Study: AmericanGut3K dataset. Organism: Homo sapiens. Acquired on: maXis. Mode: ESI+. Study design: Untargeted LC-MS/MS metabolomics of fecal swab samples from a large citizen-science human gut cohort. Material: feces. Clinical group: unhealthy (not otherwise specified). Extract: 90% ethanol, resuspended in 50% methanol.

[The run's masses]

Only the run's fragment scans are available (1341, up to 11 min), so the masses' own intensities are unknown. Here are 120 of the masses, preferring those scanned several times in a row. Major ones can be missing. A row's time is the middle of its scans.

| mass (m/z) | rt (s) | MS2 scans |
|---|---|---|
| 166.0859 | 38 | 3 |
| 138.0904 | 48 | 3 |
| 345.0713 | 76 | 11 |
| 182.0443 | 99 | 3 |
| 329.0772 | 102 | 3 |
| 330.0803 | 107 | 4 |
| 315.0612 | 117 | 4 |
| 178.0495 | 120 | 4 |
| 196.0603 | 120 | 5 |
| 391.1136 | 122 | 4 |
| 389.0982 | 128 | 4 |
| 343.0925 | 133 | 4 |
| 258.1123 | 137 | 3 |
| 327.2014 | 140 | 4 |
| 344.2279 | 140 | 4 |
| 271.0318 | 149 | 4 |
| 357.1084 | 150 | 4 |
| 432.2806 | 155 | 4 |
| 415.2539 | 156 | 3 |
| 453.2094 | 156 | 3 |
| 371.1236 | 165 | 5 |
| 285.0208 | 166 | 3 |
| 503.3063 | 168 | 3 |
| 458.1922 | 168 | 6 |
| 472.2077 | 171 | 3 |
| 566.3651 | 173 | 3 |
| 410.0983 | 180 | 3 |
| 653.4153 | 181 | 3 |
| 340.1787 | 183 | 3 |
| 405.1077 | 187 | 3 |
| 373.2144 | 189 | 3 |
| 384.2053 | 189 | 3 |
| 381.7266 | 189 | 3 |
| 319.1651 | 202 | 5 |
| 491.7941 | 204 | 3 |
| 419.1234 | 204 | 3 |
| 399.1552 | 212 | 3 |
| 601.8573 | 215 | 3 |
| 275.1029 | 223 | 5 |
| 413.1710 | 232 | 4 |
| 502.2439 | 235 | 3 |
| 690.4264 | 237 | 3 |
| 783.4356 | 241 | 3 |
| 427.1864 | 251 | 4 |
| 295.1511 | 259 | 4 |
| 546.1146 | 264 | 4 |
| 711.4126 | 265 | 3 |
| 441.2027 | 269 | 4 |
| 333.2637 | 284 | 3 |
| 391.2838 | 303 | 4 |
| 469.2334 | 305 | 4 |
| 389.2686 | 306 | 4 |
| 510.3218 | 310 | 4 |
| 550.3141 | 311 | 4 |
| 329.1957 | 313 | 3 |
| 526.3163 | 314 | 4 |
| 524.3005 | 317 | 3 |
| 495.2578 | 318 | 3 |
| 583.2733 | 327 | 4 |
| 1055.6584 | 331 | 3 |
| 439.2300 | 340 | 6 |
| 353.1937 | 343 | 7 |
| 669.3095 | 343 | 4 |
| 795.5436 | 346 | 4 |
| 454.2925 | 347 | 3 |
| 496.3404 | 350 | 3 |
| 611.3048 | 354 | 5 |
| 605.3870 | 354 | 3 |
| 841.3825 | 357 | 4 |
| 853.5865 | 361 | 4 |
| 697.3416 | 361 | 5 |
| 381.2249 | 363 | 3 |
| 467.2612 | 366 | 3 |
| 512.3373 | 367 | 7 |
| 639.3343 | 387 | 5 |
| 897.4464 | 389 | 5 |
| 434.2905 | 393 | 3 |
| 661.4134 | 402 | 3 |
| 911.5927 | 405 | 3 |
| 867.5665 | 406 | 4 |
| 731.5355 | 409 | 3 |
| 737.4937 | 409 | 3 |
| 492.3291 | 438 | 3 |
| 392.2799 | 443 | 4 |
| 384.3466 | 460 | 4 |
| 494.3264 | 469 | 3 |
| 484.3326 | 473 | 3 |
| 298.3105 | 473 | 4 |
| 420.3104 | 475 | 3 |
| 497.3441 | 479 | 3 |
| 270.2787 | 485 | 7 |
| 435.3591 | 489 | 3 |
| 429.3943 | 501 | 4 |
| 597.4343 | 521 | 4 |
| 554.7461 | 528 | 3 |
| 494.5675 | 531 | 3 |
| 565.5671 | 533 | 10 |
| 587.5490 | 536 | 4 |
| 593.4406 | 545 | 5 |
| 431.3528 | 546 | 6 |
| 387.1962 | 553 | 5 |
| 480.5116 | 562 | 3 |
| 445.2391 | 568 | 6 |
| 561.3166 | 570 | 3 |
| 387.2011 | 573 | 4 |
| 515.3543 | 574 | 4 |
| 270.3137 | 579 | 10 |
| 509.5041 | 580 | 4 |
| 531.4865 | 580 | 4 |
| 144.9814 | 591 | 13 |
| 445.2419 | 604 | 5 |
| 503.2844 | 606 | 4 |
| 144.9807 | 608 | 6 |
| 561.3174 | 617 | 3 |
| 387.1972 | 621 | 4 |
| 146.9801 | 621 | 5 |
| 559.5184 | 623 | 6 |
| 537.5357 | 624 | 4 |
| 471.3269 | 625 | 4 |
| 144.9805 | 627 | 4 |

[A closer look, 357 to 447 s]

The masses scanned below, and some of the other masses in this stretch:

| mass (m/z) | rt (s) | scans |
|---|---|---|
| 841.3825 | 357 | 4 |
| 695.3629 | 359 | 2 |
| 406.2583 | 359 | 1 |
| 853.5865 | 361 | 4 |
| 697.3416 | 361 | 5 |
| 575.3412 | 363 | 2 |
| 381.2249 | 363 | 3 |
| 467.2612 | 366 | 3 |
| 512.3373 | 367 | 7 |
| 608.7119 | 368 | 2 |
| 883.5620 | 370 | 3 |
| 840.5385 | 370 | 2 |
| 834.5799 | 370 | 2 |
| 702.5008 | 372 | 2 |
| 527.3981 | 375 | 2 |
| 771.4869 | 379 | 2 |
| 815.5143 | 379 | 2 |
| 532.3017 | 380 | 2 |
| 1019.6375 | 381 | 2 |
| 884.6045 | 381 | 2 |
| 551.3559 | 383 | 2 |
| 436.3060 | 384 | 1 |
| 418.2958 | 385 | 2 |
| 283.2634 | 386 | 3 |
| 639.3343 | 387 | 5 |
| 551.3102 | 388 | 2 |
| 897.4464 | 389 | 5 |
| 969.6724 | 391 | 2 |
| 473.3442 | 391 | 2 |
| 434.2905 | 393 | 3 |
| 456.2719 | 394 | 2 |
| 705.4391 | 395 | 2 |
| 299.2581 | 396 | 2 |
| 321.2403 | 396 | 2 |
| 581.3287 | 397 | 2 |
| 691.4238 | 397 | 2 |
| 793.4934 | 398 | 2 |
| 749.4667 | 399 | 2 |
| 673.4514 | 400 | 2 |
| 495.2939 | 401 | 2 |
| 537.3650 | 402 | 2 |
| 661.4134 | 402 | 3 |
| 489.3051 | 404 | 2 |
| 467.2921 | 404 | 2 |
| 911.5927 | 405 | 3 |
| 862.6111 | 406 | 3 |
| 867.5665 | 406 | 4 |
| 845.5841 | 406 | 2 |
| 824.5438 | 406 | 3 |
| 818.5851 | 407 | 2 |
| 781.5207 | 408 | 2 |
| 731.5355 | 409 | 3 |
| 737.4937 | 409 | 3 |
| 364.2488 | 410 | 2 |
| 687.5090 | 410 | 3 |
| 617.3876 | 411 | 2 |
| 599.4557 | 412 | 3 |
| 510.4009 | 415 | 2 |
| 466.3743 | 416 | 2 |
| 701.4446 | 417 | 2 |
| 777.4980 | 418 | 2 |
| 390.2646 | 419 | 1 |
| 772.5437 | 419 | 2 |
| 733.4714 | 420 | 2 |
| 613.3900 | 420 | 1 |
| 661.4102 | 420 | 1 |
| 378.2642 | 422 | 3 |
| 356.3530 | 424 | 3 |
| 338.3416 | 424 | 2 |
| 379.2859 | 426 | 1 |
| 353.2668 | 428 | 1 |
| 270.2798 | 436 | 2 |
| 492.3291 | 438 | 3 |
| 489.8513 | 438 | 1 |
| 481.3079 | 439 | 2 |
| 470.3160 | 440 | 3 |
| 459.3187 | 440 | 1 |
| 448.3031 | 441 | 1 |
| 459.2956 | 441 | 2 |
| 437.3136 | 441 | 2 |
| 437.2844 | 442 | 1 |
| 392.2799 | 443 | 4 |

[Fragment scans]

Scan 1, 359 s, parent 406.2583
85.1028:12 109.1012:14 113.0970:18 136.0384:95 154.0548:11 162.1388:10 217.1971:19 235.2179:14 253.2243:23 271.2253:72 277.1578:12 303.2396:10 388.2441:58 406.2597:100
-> C23H36NO5+; most likely C23H35NO5 as [M+H]+. No structure assigned.
Possible structures for C23H35NO5 [M+H]+ (probability): CCCCCCCCCCCCCC(=O)CC(=O)OCc1cccc([N+](=O)[O-])c1 (in silico) (11%); other (89%)
Fragment ions: 109.1012 = C8H13+; 136.0384 = C7H6NO2+; 271.2253 = C16H31O3+; 277.1578 = C20H21O+; 406.2597 = C23H36NO5+ precursor

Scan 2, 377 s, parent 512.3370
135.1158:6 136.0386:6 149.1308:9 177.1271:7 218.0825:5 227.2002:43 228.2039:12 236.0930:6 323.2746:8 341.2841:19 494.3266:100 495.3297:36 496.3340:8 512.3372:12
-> C31H46NO5+; most likely C31H45NO5 as [M+H]+. No structure assigned. Likely class: Steroids and steroid derivatives.
Possible structures for C31H45NO5 [M+H]+ (probability): CC(CCC(=O)Nc1ccc(O)c(C(=O)O)c1)C1CCC2C3CCC4CC(O)CCC4(C)C3CCC12C (in silico) (12%); other (88%)
Fragment ions: 135.1158 = C10H15+; 136.0386 = C7H6NO2+; 177.1271 = C12H17O+; 227.2002 = C14H27O2+; 323.2746 = C24H35+; 341.2841 = C24H37O+; 494.3266 = C31H44NO4+; 512.3372 = C31H46NO5+ precursor

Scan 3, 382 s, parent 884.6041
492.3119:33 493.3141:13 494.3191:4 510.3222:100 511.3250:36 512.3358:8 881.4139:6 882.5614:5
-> C44H90N3O10S2+; most likely C22H43NO5S as [2M+NH4]+. No structure assigned. This ion alone may not settle the call.
Fragment ions: 492.3119 = C23H46N3O6S+; 510.3222 = C23H48N3O7S+; 512.3358 = C23H50N3O7S+

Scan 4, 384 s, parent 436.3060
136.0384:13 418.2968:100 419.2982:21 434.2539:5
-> C25H42NO5+; most likely C25H41NO5 as [M+H]+. No structure assigned. Likely class: Benzene and substituted derivatives.
Possible structures for C25H41NO5 [M+H]+ (probability): CCCCCCC(O)CCCCCCCCCCC(=O)Nc1ccc(O)c(C(=O)O)c1 (in silico) (21%); other (79%)
Fragment ions: 136.0384 = C7H6NO2+; 418.2968 = C25H40NO4+

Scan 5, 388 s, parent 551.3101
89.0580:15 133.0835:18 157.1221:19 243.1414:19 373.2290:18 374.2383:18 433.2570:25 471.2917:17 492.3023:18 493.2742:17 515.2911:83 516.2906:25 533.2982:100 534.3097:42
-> Mass differences fit H2O to 533.2982. No confident formula. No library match.

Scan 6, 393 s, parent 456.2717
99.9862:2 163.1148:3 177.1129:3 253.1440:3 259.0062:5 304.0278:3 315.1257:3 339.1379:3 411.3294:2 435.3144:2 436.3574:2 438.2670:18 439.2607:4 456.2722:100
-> Ion formula C25H39NNaO5+; adduct and structure open. This ion alone may not settle the call.

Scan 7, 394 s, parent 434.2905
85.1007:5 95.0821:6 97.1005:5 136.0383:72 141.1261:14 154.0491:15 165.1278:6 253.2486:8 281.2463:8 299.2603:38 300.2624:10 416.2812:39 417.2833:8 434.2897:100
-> C25H40NO5+; most likely C25H39NO5 as [M+H]+. No structure assigned.
Fragment ions: 85.1007 = C6H13+; 97.1005 = C7H13+; 136.0383 = C7H6NO2+; 141.1261 = C9H17O+; 154.0491 = C7H8NO3+; 165.1278 = C11H17O+; 281.2463 = C18H33O2+; 299.2603 = C21H33N+•; 416.2812 = C25H38NO4+; 434.2897 = C25H40NO5+ precursor

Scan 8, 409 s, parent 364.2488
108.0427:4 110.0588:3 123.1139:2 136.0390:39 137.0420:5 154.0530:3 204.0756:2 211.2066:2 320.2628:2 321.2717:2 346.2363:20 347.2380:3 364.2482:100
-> C21H34NO4+; most likely C21H33NO4 as [M+H]+. No structure assigned. This scan alone may not settle the call.
Possible structures for C21H33NO4 [M+H]+ (probability): 2-hydroxy-5-(tetradecanoylamino)benzoic acid, CCCCCCCCCCCCCC(=O)Nc1ccc(O)c(C(=O)O)c1 (12%); 2-hydroxy-4-(tetradecanoylamino)benzoic acid, CCCCCCCCCCCCCC(=O)Nc1ccc(C(=O)O)c(O)c1 (4%); other (84%)
Fragment ions: 110.0588 = C6H8NO+; 136.0390 = C7H6NO2+; 211.2066 = C14H27O+; 346.2363 = C21H32NO3+; 364.2482 = C21H34NO4+ precursor

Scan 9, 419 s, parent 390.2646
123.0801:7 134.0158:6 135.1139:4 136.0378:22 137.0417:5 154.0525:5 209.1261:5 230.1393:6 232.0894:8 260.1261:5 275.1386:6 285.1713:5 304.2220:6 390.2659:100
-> Tentative composition C23H36NO4+.

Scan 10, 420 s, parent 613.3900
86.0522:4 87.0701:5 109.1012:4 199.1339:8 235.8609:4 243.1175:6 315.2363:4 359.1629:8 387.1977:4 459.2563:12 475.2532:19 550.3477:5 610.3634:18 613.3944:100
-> Fragments with one fitting formula: 109.1012 C8H13+. No confident formula. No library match.

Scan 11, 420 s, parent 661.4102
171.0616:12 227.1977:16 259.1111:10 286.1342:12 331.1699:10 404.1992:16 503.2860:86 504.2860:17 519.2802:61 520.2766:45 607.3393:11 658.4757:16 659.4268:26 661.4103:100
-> Tentative composition C32H62NaO12+. This scan alone may not settle the call.

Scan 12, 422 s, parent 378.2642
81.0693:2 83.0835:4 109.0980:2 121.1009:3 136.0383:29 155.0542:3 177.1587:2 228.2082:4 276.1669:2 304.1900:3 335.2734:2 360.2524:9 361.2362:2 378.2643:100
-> C22H36NO4+; most likely C22H35NO4 as [M+H]+. No structure assigned.
Fragment ions: 81.0693 = C6H9+; 121.1009 = C9H13+; 136.0383 = C7H6NO2+; 304.1900 = C18H26NO3+; 360.2524 = C22H34NO3+; 361.2362 = C22H33O4+; 378.2643 = C22H36NO4+ precursor

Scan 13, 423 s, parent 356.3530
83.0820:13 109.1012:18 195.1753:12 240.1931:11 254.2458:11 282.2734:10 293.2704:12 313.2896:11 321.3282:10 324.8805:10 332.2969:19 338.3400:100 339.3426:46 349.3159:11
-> C22H46NO2+; most likely C22H45NO2 as [M+H]+. No structure assigned.

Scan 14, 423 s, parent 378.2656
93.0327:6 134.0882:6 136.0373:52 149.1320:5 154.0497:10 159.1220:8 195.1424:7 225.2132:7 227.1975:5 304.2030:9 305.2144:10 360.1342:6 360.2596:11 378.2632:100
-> Ion formula C22H36NO4+; adduct and structure open. This scan alone may not settle the call.

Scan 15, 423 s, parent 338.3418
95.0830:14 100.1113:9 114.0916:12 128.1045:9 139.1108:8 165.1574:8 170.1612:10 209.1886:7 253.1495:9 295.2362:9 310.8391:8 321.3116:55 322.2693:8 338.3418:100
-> C22H44NO+; most likely C22H43NO as [M+H]+. No structure assigned.

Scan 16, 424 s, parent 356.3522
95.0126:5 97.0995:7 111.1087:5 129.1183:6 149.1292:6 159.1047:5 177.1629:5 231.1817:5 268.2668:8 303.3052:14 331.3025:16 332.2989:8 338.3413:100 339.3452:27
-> C22H46NO2+; most likely C22H45NO2 as [M+H]+. No structure assigned.
Fragment ions: 177.1629 = C13H21+; 303.3052 = C22H39+; 338.3413 = C22H44NO+

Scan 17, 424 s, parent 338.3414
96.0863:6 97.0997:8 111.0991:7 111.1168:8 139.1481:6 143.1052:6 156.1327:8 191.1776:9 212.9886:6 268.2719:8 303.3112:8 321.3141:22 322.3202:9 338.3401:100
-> Probably FA 22:1 amide, C22H43NO, as [M+H]+.

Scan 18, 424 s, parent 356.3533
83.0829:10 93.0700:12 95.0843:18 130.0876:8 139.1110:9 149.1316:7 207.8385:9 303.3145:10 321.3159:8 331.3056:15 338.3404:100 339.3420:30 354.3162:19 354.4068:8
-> C22H46NO2+; most likely C22H45NO2 as [M+H]+. No structure assigned.
Fragment ions: 93.0700 = C7H9+; 139.1110 = C9H15O+; 149.1316 = C11H17+; 321.3159 = C22H41O+; 338.3404 = C22H44NO+

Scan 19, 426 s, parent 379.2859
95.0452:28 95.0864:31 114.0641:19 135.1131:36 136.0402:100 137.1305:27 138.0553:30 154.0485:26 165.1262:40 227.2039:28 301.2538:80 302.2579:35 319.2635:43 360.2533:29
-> Ion formula C23H39O4+; adduct and structure open. This scan alone may not settle the call.

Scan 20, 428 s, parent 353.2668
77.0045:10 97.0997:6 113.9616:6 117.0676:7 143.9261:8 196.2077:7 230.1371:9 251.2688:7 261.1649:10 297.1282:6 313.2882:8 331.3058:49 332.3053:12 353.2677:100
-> Ion formula C19H38NaO4+; adduct and structure open. This ion alone may not settle the call.

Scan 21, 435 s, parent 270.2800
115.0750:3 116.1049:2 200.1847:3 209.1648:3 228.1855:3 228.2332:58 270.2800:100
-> C17H36NO+; most likely C17H35NO as [M+H]+. No structure assigned.
Possible structures for C17H35NO [M+H]+ (probability): N-propyltetradecanamide, CCCCCCCCCCCCCC(=O)NCCC (10%); N-dodecylpentanamide, CCCCCCCCCCCCNC(=O)CCCC (5%); N-(propan-2-yl)tetradecanamide, CCCCCCCCCCCCCC(=O)NC(C)C (4%); other (81%)
Fragment ions: 228.2332 = C14H30NO+; 270.2800 = C17H36NO+ precursor

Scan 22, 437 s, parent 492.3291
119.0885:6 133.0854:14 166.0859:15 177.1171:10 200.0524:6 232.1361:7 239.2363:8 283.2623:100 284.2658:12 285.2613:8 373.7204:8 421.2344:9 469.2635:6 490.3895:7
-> Tentative composition C28H46NO6+. This scan alone may not settle the call.
Fragment ions: 166.0859 = C9H12NO2+; 239.2363 = C16H31O+; 283.2623 = C18H35O2+

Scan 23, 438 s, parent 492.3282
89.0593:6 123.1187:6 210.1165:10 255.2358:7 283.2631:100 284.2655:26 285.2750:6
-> Tentative composition C28H46NO6+. This scan alone may not settle the call.
Fragment ions: 283.2631 = C18H35O2+

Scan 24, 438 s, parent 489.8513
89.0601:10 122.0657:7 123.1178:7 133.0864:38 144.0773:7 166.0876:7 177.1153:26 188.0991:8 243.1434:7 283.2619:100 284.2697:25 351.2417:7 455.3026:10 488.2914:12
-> Fragments with one fitting formula: 133.0864 C6H13O3+, 89.0601 C4H9O2+. No confident formula. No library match.

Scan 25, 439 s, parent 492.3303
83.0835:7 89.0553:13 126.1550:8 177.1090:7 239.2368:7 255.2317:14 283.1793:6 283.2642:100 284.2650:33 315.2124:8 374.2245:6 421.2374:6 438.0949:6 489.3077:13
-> Tentative composition C28H46NO6+. This scan alone may not settle the call.
Fragment ions: 239.2368 = C16H31O+; 255.2317 = C16H31O2+; 283.2642 = C18H35O2+

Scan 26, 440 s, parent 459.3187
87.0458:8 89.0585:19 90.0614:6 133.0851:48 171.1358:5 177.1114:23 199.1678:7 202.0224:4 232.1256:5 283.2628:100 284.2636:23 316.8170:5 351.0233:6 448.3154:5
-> Tentative composition C27H43N2O4+. This scan alone may not settle the call.
Fragment ions: 199.1678 = C12H23O2+; 283.2628 = C18H35O2+

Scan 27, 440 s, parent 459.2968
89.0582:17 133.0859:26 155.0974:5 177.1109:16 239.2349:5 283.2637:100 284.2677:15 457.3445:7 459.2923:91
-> Tentative composition C24H43O8+. This scan alone may not settle the call.
Fragment ions: 133.0859 = C6H13O3+; 177.1109 = C8H17O4+; 239.2349 = C16H31O+; 283.2637 = C18H35O2+; 459.2923 = C24H43O8+ precursor

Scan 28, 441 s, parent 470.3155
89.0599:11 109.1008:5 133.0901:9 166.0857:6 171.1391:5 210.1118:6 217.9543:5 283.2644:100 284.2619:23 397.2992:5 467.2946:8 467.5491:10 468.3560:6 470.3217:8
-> Fragments with one fitting formula: 109.1008 C8H13+, 89.0599 C4H9O2+. No confident formula. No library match.

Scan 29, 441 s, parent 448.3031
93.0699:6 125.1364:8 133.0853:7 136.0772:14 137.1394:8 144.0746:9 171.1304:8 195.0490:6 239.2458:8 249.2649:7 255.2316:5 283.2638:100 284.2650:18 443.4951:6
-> Tentative composition C26H42NO5+. This scan alone may not settle the call.
Fragment ions: 93.0699 = C7H9+; 255.2316 = C16H31O2+; 283.2638 = C18H35O2+

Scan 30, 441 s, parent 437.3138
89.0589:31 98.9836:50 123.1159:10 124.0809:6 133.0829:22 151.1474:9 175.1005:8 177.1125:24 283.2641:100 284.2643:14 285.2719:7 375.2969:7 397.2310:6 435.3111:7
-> Fragments with one fitting formula: 151.1474 C11H19+, 123.1159 C9H15+, 89.0589 C4H9O2+. No confident formula. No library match.

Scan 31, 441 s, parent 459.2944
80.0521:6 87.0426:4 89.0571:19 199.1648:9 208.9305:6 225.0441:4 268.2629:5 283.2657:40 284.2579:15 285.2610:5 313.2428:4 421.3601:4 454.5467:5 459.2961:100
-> Tentative composition C24H43O8+. This scan alone may not settle the call.

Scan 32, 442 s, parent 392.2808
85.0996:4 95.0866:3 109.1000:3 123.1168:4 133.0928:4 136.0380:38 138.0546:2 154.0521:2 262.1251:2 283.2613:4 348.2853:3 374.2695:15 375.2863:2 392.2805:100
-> C23H38NO4+; most likely C23H37NO4 as [M+H]+. No structure assigned.
Possible structures for C23H37NO4 [M+H]+ (probability): 5-(hexadecanoylamino)-2-hydroxybenzoic acid, CCCCCCCCCCCCCCCC(=O)Nc1ccc(O)c(C(=O)O)c1 (13%); 4-(hexadecanoylamino)-2-hydroxybenzoic acid, CCCCCCCCCCCCCCCC(=O)Nc1ccc(C(=O)O)c(O)c1 (4%); other (83%)
Fragment ions: 109.1000 = C8H13+; 123.1168 = C9H15+; 136.0380 = C7H6NO2+; 138.0546 = C7H8NO2+; 283.2613 = C18H35O2+; 374.2695 = C23H36NO3+; 392.2805 = C23H38NO4+ precursor

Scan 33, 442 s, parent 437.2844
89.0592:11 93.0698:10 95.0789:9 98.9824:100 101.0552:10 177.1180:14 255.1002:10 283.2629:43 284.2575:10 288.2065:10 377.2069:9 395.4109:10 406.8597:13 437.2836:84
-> Fragments with one fitting formula: 93.0698 C7H9+, 89.0592 C4H9O2+. No confident formula. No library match.

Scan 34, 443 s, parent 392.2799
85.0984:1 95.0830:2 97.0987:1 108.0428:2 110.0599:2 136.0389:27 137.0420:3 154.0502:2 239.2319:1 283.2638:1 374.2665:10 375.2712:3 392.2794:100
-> Likely 5-(hexadecanoylamino)-2-hydroxybenzoic acid, CCCCCCCCCCCCCCCC(=O)Nc1ccc(O)c(C(=O)O)c1 or a close isomer (C23H37NO4, [M+H]+). Likely class: Benzene and substituted derivatives.
Fragment ions: 110.0599 = C6H8NO+; 136.0389 = C7H6NO2+; 154.0502 = C7H8NO3+; 283.2638 = C18H35O2+; 374.2665 = C23H36NO3+; 392.2794 = C23H38NO4+ precursor

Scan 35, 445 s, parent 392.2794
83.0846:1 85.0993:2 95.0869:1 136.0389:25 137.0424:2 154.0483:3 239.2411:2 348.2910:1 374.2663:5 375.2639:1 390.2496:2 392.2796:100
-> Tentative composition C23H38NO4+. This scan alone may not settle the call.
Possible structures for C23H37NO4 [M+H]+ (probability): 5-(hexadecanoylamino)-2-hydroxybenzoic acid, CCCCCCCCCCCCCCCC(=O)Nc1ccc(O)c(C(=O)O)c1 (11%); 4-(hexadecanoylamino)-2-hydroxybenzoic acid, CCCCCCCCCCCCCCCC(=O)Nc1ccc(C(=O)O)c(O)c1 (4%); other (85%)
Fragment ions: 83.0846 = C6H11+; 136.0389 = C7H6NO2+; 348.2910 = C22H38NO2+; 374.2663 = C23H36NO3+; 392.2796 = C23H38NO4+ precursor

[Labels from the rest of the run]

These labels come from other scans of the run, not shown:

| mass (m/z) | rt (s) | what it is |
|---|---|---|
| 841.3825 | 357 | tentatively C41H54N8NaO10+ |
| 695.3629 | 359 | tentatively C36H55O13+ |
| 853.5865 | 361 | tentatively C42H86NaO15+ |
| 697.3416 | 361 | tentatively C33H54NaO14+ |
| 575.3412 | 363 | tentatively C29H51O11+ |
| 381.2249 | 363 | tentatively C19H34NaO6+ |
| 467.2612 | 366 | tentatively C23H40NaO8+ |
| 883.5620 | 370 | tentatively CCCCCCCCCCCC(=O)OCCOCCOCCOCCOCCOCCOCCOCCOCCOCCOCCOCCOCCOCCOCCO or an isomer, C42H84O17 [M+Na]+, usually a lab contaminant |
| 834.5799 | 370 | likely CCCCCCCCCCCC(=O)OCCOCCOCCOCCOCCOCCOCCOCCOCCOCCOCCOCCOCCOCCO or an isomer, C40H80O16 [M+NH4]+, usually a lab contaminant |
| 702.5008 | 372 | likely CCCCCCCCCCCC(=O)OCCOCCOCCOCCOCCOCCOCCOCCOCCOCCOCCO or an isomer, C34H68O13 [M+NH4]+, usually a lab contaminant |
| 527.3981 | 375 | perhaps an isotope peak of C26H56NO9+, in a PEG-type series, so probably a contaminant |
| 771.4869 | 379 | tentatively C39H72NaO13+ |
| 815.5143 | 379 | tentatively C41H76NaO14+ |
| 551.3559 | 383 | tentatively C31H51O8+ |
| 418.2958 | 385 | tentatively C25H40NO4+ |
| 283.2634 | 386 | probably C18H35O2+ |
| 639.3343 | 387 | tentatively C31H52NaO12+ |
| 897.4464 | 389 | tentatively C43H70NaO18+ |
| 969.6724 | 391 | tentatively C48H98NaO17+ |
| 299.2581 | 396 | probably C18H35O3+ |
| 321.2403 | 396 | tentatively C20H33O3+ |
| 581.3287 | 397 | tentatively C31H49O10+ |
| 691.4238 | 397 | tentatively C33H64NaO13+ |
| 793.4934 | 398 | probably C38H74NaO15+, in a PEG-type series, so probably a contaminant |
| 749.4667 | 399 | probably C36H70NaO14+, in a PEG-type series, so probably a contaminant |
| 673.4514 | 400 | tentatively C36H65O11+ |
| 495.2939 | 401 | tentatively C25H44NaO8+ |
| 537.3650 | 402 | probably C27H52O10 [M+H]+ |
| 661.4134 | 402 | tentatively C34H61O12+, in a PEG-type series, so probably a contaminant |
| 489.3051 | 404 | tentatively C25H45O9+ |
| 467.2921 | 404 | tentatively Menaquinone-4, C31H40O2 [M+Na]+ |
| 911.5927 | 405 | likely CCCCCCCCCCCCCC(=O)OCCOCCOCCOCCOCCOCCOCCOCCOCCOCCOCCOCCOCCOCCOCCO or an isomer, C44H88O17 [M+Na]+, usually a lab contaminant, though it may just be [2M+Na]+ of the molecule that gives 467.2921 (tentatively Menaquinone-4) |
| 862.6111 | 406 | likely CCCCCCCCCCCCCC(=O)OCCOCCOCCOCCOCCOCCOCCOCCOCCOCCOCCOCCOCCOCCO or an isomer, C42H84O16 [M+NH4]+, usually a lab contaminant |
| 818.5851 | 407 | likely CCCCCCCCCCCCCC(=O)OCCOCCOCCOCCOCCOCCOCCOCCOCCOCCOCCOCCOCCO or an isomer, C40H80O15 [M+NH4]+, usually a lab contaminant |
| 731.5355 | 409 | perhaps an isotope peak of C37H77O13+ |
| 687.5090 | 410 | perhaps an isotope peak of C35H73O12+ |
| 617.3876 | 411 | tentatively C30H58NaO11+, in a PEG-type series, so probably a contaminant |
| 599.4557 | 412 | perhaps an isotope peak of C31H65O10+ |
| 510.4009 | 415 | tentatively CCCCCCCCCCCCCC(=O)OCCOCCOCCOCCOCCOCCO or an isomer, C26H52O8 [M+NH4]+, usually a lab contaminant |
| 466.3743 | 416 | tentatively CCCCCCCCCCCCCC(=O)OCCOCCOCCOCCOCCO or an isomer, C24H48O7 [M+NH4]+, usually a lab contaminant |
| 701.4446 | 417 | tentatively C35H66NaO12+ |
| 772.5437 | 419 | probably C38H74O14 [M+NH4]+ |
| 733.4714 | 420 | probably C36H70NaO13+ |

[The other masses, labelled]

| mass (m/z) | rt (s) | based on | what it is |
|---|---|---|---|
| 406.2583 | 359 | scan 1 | probably C23H35NO5 [M+H]+ |
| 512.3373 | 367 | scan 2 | probably C31H45NO5 [M+H]+ |
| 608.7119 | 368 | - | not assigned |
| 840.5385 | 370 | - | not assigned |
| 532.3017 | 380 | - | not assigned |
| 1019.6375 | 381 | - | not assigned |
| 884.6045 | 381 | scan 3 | probably C22H43NO5S [2M+NH4]+ |
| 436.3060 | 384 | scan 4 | probably C25H41NO5 [M+H]+ |
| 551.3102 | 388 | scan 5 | not assigned |
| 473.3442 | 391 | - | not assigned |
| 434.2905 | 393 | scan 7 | probably C25H39NO5 [M+H]+ |
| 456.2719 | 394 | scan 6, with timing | probably [M+Na]+ of the molecule that gives 434.2905 (C25H39NO5) |
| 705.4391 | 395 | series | likely an ethoxylated polymer, in a series 44.026 Da apart in neutral mass |
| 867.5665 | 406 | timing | probably [M+Na]+ of the molecule that gives 862.6111 (C42H84O16), usually a lab contaminant |
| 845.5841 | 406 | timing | probably [M+H]+ of the molecule that gives 862.6111 (C42H84O16), usually a lab contaminant |
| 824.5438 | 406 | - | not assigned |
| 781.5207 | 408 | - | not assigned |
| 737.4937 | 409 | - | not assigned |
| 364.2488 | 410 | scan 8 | probably C21H33NO4 [M+H]+ |
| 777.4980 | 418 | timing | probably [M+Na]+ of the molecule that gives 772.5437 (C38H74O14) |
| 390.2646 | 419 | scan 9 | tentatively C23H36NO4+ |
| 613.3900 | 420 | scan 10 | not assigned |
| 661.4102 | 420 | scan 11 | tentatively C32H62NaO12+, in a PEG-type series, so probably a contaminant |
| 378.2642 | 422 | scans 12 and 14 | probably C22H35NO4 [M+H]+ |
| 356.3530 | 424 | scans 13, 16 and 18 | probably C22H45NO2 [M+H]+ |
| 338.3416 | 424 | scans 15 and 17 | likely FA 22:1 amide, C22H43NO [M+H]+, usually a lab contaminant |
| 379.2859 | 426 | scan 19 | probably C23H39O4+ |
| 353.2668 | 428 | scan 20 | probably C19H38NaO4+ |
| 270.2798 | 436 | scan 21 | probably C17H35NO [M+H]+ |
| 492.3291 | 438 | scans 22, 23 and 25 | tentatively C28H46NO6+ |
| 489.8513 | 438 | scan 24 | not assigned |
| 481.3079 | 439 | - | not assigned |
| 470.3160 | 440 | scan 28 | not assigned |
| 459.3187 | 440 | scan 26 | tentatively C27H43N2O4+ |
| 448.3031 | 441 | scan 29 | tentatively C26H42NO5+ |
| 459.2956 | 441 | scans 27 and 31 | tentatively C24H43O8+ |
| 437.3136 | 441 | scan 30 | not assigned |
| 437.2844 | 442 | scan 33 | not assigned |
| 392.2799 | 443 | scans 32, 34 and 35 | likely 5-(hexadecanoylamino)-2-hydroxybenzoic acid or an isomer, C23H37NO4 [M+H]+ |

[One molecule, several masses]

- At 393 s, 2 masses probably come from one molecule, C25H39NO5: 434.2905 [M+H]+ and 456.2719 [M+Na]+.
- At 406 s, 3 masses probably come from one molecule, likely CCCCCCCCCCCCCC(=O)OCCOCCOCCOCCOCCOCCOCCOCCOCCOCCOCCOCCOCCOCCO or an isomer (C42H84O16), usually a lab contaminant: 862.6111 [M+NH4]+, 845.5841 [M+H]+ and 867.5665 [M+Na]+.
- At 419 s, 2 masses probably come from one molecule, C38H74O14: 772.5437 [M+NH4]+ and 777.4980 [M+Na]+.